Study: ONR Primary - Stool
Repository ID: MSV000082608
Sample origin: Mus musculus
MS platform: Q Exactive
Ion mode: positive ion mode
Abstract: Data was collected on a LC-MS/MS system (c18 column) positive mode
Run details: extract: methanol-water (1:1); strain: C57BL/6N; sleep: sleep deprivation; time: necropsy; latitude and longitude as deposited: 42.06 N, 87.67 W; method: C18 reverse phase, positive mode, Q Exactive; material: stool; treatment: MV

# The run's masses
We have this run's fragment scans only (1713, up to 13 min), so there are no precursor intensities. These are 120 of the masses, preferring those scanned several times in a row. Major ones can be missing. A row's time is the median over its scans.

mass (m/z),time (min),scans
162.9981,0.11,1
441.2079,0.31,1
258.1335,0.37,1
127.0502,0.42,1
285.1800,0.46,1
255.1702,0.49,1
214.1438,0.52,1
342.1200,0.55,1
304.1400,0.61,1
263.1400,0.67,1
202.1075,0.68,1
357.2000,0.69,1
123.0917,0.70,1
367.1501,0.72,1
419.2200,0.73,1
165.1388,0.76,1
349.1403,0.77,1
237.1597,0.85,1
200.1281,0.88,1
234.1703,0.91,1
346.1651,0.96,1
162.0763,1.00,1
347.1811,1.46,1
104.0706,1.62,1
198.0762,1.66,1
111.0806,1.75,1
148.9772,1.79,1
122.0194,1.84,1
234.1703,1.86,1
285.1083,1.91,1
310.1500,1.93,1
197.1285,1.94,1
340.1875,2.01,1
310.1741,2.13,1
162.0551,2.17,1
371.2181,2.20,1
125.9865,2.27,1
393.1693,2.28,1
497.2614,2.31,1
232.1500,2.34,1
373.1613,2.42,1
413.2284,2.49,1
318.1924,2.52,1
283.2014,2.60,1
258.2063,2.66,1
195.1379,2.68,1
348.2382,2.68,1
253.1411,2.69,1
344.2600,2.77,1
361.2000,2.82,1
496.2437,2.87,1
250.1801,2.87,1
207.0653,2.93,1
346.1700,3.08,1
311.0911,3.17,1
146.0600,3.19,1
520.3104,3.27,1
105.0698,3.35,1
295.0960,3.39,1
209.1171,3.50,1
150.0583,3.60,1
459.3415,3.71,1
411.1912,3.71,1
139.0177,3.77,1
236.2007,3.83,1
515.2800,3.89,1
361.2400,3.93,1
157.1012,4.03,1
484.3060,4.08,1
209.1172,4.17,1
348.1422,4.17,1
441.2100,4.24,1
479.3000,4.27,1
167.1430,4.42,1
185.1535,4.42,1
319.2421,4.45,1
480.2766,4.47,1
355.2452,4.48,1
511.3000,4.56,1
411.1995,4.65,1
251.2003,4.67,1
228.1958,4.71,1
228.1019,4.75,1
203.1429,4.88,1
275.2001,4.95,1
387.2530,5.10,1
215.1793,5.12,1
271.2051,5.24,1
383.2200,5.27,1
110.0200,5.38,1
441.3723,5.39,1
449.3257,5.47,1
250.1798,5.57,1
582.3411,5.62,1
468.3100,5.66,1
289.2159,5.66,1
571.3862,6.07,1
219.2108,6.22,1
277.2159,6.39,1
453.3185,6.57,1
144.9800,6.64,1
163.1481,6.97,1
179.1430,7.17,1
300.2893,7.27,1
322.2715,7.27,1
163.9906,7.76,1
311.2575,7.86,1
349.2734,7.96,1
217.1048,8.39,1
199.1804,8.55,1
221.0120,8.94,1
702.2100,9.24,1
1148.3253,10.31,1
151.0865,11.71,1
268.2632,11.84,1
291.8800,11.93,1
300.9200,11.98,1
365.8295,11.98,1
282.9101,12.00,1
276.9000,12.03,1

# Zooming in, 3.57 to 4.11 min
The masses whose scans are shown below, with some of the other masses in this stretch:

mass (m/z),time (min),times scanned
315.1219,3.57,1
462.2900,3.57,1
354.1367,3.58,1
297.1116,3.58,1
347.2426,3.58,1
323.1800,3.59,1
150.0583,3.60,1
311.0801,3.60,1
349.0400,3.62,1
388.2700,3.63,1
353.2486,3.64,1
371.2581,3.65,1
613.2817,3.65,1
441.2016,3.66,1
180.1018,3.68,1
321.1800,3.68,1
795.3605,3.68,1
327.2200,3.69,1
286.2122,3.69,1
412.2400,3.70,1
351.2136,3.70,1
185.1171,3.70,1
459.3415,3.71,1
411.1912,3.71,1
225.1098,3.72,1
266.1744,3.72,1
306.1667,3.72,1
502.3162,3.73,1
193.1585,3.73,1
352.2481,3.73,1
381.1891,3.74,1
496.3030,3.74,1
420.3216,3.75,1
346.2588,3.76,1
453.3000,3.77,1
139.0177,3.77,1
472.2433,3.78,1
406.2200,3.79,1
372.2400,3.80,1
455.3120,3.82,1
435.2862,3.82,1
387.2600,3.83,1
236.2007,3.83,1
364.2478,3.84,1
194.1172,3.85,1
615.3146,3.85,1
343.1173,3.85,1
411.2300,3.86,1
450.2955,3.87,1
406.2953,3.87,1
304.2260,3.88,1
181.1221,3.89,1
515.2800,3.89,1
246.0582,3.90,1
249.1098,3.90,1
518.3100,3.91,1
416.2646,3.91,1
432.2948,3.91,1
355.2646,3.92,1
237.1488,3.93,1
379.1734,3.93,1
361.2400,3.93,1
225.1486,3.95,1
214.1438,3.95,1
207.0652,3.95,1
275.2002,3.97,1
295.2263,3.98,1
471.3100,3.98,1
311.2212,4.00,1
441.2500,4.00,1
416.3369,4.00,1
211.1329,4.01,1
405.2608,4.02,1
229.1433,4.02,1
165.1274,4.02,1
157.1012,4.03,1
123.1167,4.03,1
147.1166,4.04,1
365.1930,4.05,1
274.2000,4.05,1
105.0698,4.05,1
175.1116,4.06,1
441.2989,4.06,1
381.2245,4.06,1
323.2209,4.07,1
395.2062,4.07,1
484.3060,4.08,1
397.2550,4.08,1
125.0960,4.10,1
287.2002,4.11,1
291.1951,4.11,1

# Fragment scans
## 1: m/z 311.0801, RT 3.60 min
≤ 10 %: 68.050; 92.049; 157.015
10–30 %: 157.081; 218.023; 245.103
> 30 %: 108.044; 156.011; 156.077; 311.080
[M+H]+ of C12H14N4O4S, probably Sulfadimethoxine, COc1cc(NS(=O)(=O)c2ccc(N)cc2)nc(OC)n1. Likely class: Benzene and substituted derivatives.
Peak assignments: 68.050 C4H6N+; 92.049 C6H6N+ (piece *c1ccc(N)cc1); 108.044 C6H6NO+; 156.011 C6H6NO2S+ (piece *S(=O)(=O)c1ccc(N)cc1); 156.077 C6H10N3O2+ (piece *Nc1cc(OC)nc(OC)n1); 218.023 C6H8N3O4S+ (piece *S(=O)(=O)Nc1cc(OC)nc(OC)n1); 245.103 C12H13N4O2+ (H2O2S lost); 311.080 C12H15N4O4S+ (precursor)
Chance of each structure for C12H14N4O4S [M+H]+: Sulfadimethoxine, COc1cc(NS(=O)(=O)c2ccc(N)cc2)nc(OC)n1 79%; sulphamoprine, COc1cc(OC)nc(NS(=O)(=O)c2ccc(N)cc2)n1 9%; Sulfadoxine, COc1ncnc(NS(=O)(=O)c2ccc(N)cc2)c1OC 5%; other 7%

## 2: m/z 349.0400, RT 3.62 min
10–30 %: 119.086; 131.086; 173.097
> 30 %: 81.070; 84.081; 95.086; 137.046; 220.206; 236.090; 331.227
Fragments with one fitting formula: 131.086 C10H11+, 119.086 C9H11+, 95.086 C7H11+, 84.081 C5H10N+, 81.070 C6H9+. Possible markers: 84.081 (lysine or pipecolate immonium).

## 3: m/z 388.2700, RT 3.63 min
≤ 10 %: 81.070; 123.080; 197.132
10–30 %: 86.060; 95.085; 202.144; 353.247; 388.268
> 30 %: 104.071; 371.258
Fragments with one fitting formula: 123.080 C8H11O+, 104.071 C4H10NO2+, 95.085 C7H11+, 86.060 C4H8NO+, 81.070 C6H9+.

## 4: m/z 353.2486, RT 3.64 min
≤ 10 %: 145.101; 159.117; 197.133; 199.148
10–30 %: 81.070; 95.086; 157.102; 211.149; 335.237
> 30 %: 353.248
Fragments with one fitting formula: 159.117 C12H15+, 157.102 C12H13+, 145.101 C11H13+, 95.086 C7H11+, 81.070 C6H9+.

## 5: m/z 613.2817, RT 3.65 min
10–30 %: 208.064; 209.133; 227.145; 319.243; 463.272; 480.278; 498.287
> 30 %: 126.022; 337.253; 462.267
Ion formula C26H49N2O10S2+; adduct and structure open. Likely class: Steroids and steroid derivatives.
Peak assignments: 126.022 C2H8NO3S+; 208.064 C7H14NO4S+

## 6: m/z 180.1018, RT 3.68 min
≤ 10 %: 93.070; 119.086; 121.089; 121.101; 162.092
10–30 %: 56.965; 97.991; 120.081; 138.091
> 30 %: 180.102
Ion formula C10H14NO2+; adduct and structure open.
Peak assignments: 93.070 C7H9+ (C3H5NO2 lost); 119.086 C9H11+ (CH3NO2 lost); 120.081 C8H10N+ (C2H4O2 lost); 121.089 C8H11N+•; 121.101 C9H13+ (CHNO2 lost); 138.091 C8H12NO+ (C2H2O lost); 162.092 C10H12NO+ (H2O lost); 180.102 C10H14NO2+ (precursor)

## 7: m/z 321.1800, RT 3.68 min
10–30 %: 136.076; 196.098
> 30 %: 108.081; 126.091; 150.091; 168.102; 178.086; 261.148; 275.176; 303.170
Ion C17H25N2O4+, likely [M+H]+ of C17H24N2O4; structure open. This scan alone may not settle the call.
Peak assignments: 108.081 C7H10N+; 126.091 C7H12NO+; 136.076 C8H10NO+; 150.091 C9H12NO+; 168.102 C9H14NO2+; 178.086 C10H12NO2+; 196.098 C10H14NO3+; 261.148 C16H21O3+ (CH4N2O lost); 275.176 C16H23N2O2+ (CH2O2 lost); 303.170 C17H23N2O3+ (H2O lost)

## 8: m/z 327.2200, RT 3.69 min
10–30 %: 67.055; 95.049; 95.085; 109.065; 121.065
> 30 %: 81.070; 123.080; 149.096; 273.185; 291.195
Fragments with one fitting formula: 123.080 C8H11O+, 121.065 C8H9O+, 109.065 C7H9O+, 95.085 C7H11+, 95.049 C6H7O+, 81.070 C6H9+, 67.055 C5H7+.

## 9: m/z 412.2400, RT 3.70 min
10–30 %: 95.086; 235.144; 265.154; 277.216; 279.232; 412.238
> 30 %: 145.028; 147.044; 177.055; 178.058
Fragments with one fitting formula: 95.086 C7H11+.

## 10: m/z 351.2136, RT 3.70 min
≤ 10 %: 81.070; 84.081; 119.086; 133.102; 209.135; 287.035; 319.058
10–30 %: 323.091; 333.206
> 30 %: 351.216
Fragments with one fitting formula: 133.102 C10H13+, 119.086 C9H11+, 84.081 C5H10N+, 81.070 C6H9+. Possible markers: 84.081 (lysine or pipecolate immonium).

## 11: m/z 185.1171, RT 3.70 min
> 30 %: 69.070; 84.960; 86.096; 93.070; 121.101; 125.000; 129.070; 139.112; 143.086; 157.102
Losses from the precursor: CH2O2 to 139.112, CH2O2 + H2O to 121.101. Fragments with one fitting formula: 139.112 C9H15O+, 121.101 C9H13+, 93.070 C7H9+, 69.070 C5H9+.

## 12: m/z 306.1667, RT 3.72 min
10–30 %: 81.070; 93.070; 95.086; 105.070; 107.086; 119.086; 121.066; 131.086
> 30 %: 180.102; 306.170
Fragments with one fitting formula: 119.086 C9H11+, 107.086 C8H11+, 105.070 C8H9+, 95.086 C7H11+, 93.070 C7H9+, 81.070 C6H9+.

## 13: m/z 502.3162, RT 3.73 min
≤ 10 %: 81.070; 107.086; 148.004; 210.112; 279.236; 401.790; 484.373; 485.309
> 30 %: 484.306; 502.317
Best ion formula, uncertain: C29H44NO6+.
Peak assignments: 484.306 C29H42NO5+ (H2O lost); 502.317 C29H44NO6+ (precursor)

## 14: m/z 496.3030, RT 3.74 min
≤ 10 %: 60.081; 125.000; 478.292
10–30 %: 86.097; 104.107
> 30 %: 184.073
Lipid PC 15:0 (C23H46NO8P, [M+H]+); chains and positions are not fixed.
Peak assignments: 86.097 C5H12N+; 104.107 C5H14NO+; 125.000 C2H6O4P+; 184.073 C5H15NO4P+

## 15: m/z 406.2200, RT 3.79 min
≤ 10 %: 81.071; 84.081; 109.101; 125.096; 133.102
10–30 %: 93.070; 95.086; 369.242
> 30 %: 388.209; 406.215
Losses from the precursor: H2O to 388.209. Fragments with one fitting formula: 133.102 C10H13+, 125.096 C8H13O+, 109.101 C8H13+, 95.086 C7H11+, 93.070 C7H9+, 84.081 C5H10N+, 81.071 C6H9+.

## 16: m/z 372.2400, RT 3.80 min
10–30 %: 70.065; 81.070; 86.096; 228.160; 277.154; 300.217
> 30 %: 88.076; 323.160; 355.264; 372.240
Fragments with one fitting formula: 88.076 C4H10NO+, 86.096 C5H12N+, 81.070 C6H9+, 70.065 C4H8N+. Possible markers: 86.096 (leucine or isoleucine immonium), 70.065 (proline immonium).

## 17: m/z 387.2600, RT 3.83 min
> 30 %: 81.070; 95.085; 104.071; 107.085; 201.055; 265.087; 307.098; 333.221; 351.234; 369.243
Best ion formula, uncertain: C18H35N4O5+. The call may need more than this one scan.
Peak assignments: 81.070 C6H9+; 95.085 C7H11+; 104.071 C4H10NO2+; 107.085 C8H11+; 201.055 C12H9O3+

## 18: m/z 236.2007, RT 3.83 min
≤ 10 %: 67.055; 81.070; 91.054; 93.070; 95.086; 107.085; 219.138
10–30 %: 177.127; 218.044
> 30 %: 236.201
Best ion formula, uncertain: C15H26NO+.
Peak assignments: 67.055 C5H7+; 81.070 C6H9+; 91.054 C7H7+; 93.070 C7H9+; 95.086 C7H11+; 107.085 C8H11+; 177.127 C12H17O+ (C3H9N lost); 236.201 C15H26NO+ (precursor)

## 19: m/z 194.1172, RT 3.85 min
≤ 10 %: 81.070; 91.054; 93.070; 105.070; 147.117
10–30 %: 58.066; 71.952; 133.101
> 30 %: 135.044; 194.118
Ion formula C11H16NO2+; adduct and structure open.
Peak assignments: 58.066 C3H8N+; 81.070 C6H9+; 91.054 C7H7+; 93.070 C7H9+; 105.070 C8H9+ (C3H7NO2 lost); 133.101 C10H13+ (CH3NO2 lost); 135.044 C8H7O2+ (C3H9N lost); 194.118 C11H16NO2+ (precursor)
Chance of each structure for C11H16NO2 [M]+: (4-carboxyphenyl)methyl-trimethylazanium, C[N+](C)(C)Cc1ccc(C(=O)O)cc1 7%; (3-carboxyphenyl)methyl-trimethylazanium, C[N+](C)(C)Cc1cccc(C(=O)O)c1 6%; other 87%

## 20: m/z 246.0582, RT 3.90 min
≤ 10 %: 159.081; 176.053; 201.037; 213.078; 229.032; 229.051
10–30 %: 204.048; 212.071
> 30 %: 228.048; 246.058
Ion C13H12NO2S+, likely [M+H]+ of C13H11NO2S; structure open.
Peak assignments: 159.081 C11H11O+ (C2HNOS lost); 176.053 C10H10NS+ (C3H2O2 lost); 201.037 C12H9OS+ (CH3NO lost); 204.048 C11H10NOS+ (C2H2O lost); 212.071 C13H10NO2+ (H2S lost); 213.078 C13H11NO2+•; 228.048 C13H10NOS+ (H2O lost); 229.032 C13H9O2S+ (NH3 lost); 246.058 C13H12NO2S+ (precursor)

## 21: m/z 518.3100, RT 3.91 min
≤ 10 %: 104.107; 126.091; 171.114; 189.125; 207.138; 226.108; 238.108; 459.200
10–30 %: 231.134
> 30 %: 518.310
Fragments with one fitting formula: 104.107 C5H14NO+. Possible markers: 104.107 (choline).

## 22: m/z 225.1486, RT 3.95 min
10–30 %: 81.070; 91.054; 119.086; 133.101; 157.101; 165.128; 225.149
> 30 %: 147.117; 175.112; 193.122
Ion C13H21O3+, likely [M+H]+ of C13H20O3; structure open.
Peak assignments: 81.070 C6H9+; 91.054 C7H7+; 119.086 C9H11+; 133.101 C10H13+ (C3H8O3 lost); 147.117 C11H15+ (C2H6O3 lost); 157.101 C12H13+; 165.128 C11H17O+ (C2H4O2 lost); 175.112 C12H15O+; 193.122 C12H17O2+ (CH4O lost); 225.149 C13H21O3+ (precursor)
Chance of each structure for C13H20O3 [M+H]+: Methyl jasmonate, CCC=CCC1C(=O)CCC1CC(=O)OC 7%; methyl 7-(5-oxocyclopenten-1-yl)heptanoate, COC(=O)CCCCCCC1=CCCC1=O 7%; other 86%

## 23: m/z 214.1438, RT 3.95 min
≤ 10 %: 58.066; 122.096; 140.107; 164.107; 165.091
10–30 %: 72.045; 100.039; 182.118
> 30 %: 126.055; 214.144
Ion C11H20NO3+, likely [M+H]+ of C11H19NO3; structure open.
Peak assignments: 58.066 C3H8N+; 72.045 C3H6NO+; 100.039 C4H6NO2+; 122.096 C8H12N+ (C3H8O3 lost); 126.055 C6H8NO2+ (C5H12O lost); 140.107 C8H14NO+ (C3H6O2 lost); 164.107 C10H14NO+; 165.091 C10H13O2+; 182.118 C10H16NO2+ (CH4O lost); 214.144 C11H20NO3+ (precursor)

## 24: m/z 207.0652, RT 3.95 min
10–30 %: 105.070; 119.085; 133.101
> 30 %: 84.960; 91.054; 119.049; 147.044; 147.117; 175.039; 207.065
Ion formula C11H11O4+; adduct and structure open. Likely class: Cinnamic acids and derivatives.
Peak assignments: 91.054 C7H7+; 105.070 C8H9+; 119.049 C8H7O+ (C3H4O3 lost); 119.085 C9H11+ (C2O4 lost); 147.044 C9H7O2+ (C2H4O2 lost); 175.039 C10H7O3+ (CH4O lost); 207.065 C11H11O4+ (precursor)

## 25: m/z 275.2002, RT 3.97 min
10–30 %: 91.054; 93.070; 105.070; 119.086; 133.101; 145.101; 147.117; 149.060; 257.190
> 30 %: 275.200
Ion formula C18H27O2+; adduct and structure open. Likely class: Fatty Acyls.
Peak assignments: 91.054 C7H7+; 93.070 C7H9+; 105.070 C8H9+; 119.086 C9H11+; 133.101 C10H13+; 145.101 C11H13+; 147.117 C11H15+; 149.060 C9H9O2+; 257.190 C18H25O+ (H2O lost); 275.200 C18H27O2+ (precursor)

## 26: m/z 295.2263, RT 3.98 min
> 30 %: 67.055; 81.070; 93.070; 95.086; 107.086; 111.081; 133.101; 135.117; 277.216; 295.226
Ion formula C18H31O3+; adduct and structure open.
Peak assignments: 67.055 C5H7+; 81.070 C6H9+; 93.070 C7H9+; 95.086 C7H11+; 107.086 C8H11+; 111.081 C7H11O+; 133.101 C10H13+; 135.117 C10H15+; 277.216 C18H29O2+ (H2O lost); 295.226 C18H31O3+ (precursor)

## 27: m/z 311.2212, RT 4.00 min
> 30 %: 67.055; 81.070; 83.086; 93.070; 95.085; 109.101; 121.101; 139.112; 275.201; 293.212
Ion formula C18H31O4+; adduct and structure open.
Peak assignments: 67.055 C5H7+; 81.070 C6H9+; 83.086 C6H11+; 93.070 C7H9+; 95.085 C7H11+; 109.101 C8H13+; 121.101 C9H13+; 139.112 C9H15O+; 275.201 C18H27O2+ (2 H2O lost); 293.212 C18H29O3+ (H2O lost)

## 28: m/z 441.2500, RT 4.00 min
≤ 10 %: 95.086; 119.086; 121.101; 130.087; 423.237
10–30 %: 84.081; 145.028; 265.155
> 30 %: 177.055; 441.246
Formula candidates: C24H33N4O4+ 0.55. Top candidate: [M+H]+ of C24H32N4O4. Under C24H33N4O4+: assigned product ions: 423.237 C24H31N4O3+, 265.155 C14H21N2O3+, 177.055 C10H9O3+, 145.028 C9H5O2+, 130.087 C6H12NO2+, 121.101 C9H13+, 119.086 C9H11+, 95.086 C7H11+, 84.081 C5H10N+.

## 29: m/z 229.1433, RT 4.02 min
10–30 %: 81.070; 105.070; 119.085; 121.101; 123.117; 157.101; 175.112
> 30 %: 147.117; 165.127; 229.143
Tentative: FA 12:2;O2 (C12H20O4, [M+H]+).
Peak assignments: 81.070 C6H9+; 105.070 C8H9+; 119.085 C9H11+; 121.101 C9H13+; 123.117 C9H15+; 147.117 C11H15+; 157.101 C12H13+; 165.127 C11H17O+ (CH2O2 + H2O lost); 175.112 C12H15O+ (3 H2O lost); 229.143 C12H21O4+ (precursor)

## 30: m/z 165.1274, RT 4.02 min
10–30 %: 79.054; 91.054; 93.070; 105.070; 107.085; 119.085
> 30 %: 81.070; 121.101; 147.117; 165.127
Ion formula C11H17O+; adduct and structure open. Likely class: Organooxygen compounds. Possibly formed in the source.
Peak assignments: 79.054 C6H7+ (C5H10O lost); 81.070 C6H9+ (C5H8O lost); 91.054 C7H7+ (C4H10O lost); 93.070 C7H9+ (C4H8O lost); 105.070 C8H9+ (C3H8O lost); 107.085 C8H11+ (C3H6O lost); 119.085 C9H11+ (C2H6O lost); 121.101 C9H13+ (C2H4O lost); 147.117 C11H15+ (H2O lost); 165.127 C11H17O+ (precursor)

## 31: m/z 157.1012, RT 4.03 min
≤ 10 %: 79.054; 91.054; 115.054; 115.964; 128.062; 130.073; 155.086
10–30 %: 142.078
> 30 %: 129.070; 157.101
Ion formula C12H13+; adduct and structure open.
Peak assignments: 79.054 C6H7+ (C6H6 lost); 91.054 C7H7+ (C5H6 lost); 115.054 C9H7+ (C3H6 lost); 129.070 C10H9+ (C2H4 lost); 142.078 C11H10+•; 157.101 C12H13+ (precursor)

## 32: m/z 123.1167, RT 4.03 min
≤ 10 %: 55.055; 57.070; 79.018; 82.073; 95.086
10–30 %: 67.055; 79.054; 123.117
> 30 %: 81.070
Ion formula C9H15+; adduct and structure open.
Peak assignments: 67.055 C5H7+ (C4H8 lost); 79.054 C6H7+ (C3H8 lost); 81.070 C6H9+ (C3H6 lost); 95.086 C7H11+ (C2H4 lost); 123.117 C9H15+ (precursor)

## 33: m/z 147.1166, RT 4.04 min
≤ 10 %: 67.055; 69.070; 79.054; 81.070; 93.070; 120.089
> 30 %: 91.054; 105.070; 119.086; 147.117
Ion formula C11H15+; adduct and structure open.
Peak assignments: 67.055 C5H7+ (C6H8 lost); 69.070 C5H9+ (C6H6 lost); 79.054 C6H7+ (C5H8 lost); 81.070 C6H9+ (C5H6 lost); 91.054 C7H7+ (C4H8 lost); 93.070 C7H9+ (C4H6 lost); 105.070 C8H9+ (C3H6 lost); 119.086 C9H11+ (C2H4 lost); 147.117 C11H15+ (precursor)

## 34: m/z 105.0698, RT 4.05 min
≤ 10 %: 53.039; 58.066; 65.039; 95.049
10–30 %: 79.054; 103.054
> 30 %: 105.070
Ion formula C8H9+; adduct and structure open.
Peak assignments: 53.039 C4H5+ (C4H4 lost); 79.054 C6H7+ (C2H2 lost); 105.070 C8H9+ (precursor)

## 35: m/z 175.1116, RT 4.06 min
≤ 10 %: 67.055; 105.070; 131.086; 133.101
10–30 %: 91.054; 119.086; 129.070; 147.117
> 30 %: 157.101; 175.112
Ion formula C12H15O+; adduct and structure open. Possibly formed in the source.
Peak assignments: 67.055 C5H7+; 91.054 C7H7+ (C5H8O lost); 105.070 C8H9+ (C4H6O lost); 119.086 C9H11+ (C3H4O lost); 129.070 C10H9+ (C2H6O lost); 131.086 C10H11+ (C2H4O lost); 133.101 C10H13+ (C2H2O lost); 147.117 C11H15+ (CO lost); 157.101 C12H13+ (H2O lost); 175.112 C12H15O+ (precursor)

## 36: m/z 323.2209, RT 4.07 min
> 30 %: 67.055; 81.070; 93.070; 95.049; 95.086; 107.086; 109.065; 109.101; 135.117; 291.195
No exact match. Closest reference: FA 18:3;O2 ([M+H-H2O]+ 293.2111), shifted by +30.0106 (+CH2O). Ion formula C19H31O4+. The formula is firmer than the structure.
Peak assignments: 67.055 C5H7+; 81.070 C6H9+; 93.070 C7H9+; 95.049 C6H7O+; 95.086 C7H11+; 107.086 C8H11+; 109.065 C7H9O+; 109.101 C8H13+; 135.117 C10H15+

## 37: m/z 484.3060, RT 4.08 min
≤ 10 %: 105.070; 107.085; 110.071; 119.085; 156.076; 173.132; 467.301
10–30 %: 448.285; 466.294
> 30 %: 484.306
Best ion formula, uncertain: C29H42NO5+.
Peak assignments: 105.070 C8H9+; 107.085 C8H11+; 119.085 C9H11+; 173.132 C13H17+; 448.285 C29H38NO3+ (2 H2O lost); 466.294 C29H40NO4+ (H2O lost); 467.301 C29H41NO4+•; 484.306 C29H42NO5+ (precursor)

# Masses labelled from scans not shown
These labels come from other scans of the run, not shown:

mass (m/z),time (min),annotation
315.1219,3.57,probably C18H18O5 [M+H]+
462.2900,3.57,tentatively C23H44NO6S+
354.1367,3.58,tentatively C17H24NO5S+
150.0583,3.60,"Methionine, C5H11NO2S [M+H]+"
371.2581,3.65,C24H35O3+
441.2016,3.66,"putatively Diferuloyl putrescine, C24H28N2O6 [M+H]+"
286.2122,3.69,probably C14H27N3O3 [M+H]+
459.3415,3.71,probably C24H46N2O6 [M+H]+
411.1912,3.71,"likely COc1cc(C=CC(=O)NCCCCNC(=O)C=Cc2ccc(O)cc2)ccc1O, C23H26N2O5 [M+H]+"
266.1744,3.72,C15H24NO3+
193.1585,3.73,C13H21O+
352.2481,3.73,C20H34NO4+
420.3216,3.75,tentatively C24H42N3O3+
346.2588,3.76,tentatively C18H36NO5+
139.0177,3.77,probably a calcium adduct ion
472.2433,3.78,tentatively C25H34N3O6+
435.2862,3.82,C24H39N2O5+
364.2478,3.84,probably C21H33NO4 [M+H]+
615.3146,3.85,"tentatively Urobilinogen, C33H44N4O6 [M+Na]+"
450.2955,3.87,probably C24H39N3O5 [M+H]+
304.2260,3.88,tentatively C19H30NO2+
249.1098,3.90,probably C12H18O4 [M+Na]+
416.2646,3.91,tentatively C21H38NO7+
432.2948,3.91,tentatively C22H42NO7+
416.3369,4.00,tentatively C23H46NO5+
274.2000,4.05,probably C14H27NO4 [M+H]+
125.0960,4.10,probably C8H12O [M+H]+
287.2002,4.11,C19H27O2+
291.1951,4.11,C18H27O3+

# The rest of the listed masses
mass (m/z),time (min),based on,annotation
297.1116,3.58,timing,probably [M+H-H2O]+ of the molecule that gives 315.1219 (C18H18O5)
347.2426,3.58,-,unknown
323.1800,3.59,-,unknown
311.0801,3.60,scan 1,"likely Sulfadimethoxine, C12H14N4O4S [M+H]+, often an added standard"
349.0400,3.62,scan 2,unknown
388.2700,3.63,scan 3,unknown
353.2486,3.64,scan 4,unknown
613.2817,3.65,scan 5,C26H49N2O10S2+
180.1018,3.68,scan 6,C10H14NO2+
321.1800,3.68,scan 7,probably C17H24N2O4 [M+H]+
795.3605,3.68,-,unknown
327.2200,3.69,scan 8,unknown
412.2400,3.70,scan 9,unknown
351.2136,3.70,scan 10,unknown
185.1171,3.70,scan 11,unknown
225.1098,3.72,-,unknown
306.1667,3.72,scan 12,unknown
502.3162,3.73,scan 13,tentatively C29H44NO6+
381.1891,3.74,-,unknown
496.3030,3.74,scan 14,"PC 15:0, C23H46NO8P [M+H]+"
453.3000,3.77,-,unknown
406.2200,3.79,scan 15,unknown
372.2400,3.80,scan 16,unknown
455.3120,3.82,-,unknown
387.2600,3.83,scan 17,tentatively C18H35N4O5+
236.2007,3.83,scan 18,tentatively C15H26NO+
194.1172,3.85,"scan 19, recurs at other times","C11H16NO2+ (perhaps background, or a peak's tail)"
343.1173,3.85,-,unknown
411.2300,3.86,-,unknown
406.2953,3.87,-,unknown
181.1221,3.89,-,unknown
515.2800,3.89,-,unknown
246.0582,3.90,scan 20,probably C13H11NO2S [M+H]+
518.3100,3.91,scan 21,unknown
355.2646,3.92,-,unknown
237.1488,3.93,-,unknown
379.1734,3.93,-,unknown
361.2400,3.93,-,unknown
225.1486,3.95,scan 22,probably C13H20O3 [M+H]+
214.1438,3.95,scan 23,probably C11H19NO3 [M+H]+
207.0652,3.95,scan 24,C11H11O4+
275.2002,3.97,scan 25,C18H27O2+
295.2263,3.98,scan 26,C18H31O3+
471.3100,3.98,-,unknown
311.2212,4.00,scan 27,C18H31O4+
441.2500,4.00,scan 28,unknown
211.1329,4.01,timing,probably [M+H-H2O]+ of the molecule that gives 229.1433 (tentatively FA 12:2;O2 or an isomer)
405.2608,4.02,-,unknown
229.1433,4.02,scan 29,"tentatively FA 12:2;O2 or an isomer, C12H20O4 [M+H]+"
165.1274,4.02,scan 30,C11H17O+
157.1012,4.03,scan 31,C12H13+
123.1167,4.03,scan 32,C9H15+
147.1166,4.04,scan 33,C11H15+
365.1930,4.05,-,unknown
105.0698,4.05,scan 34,C8H9+
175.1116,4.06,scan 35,C12H15O+
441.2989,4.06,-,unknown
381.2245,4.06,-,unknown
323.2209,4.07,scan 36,C19H31O4+
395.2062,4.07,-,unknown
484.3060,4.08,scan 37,tentatively C29H42NO5+
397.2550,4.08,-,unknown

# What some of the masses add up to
- At 3.57 min, 2 masses probably come from one molecule, C18H18O5: 315.1219 [M+H]+ and 297.1116 [M+H-H2O]+.
- At 4.02 min, 2 masses probably come from one molecule, tentatively FA 12:2;O2 or an isomer (C12H20O4): 229.1433 [M+H]+ and 211.1329 [M+H-H2O]+.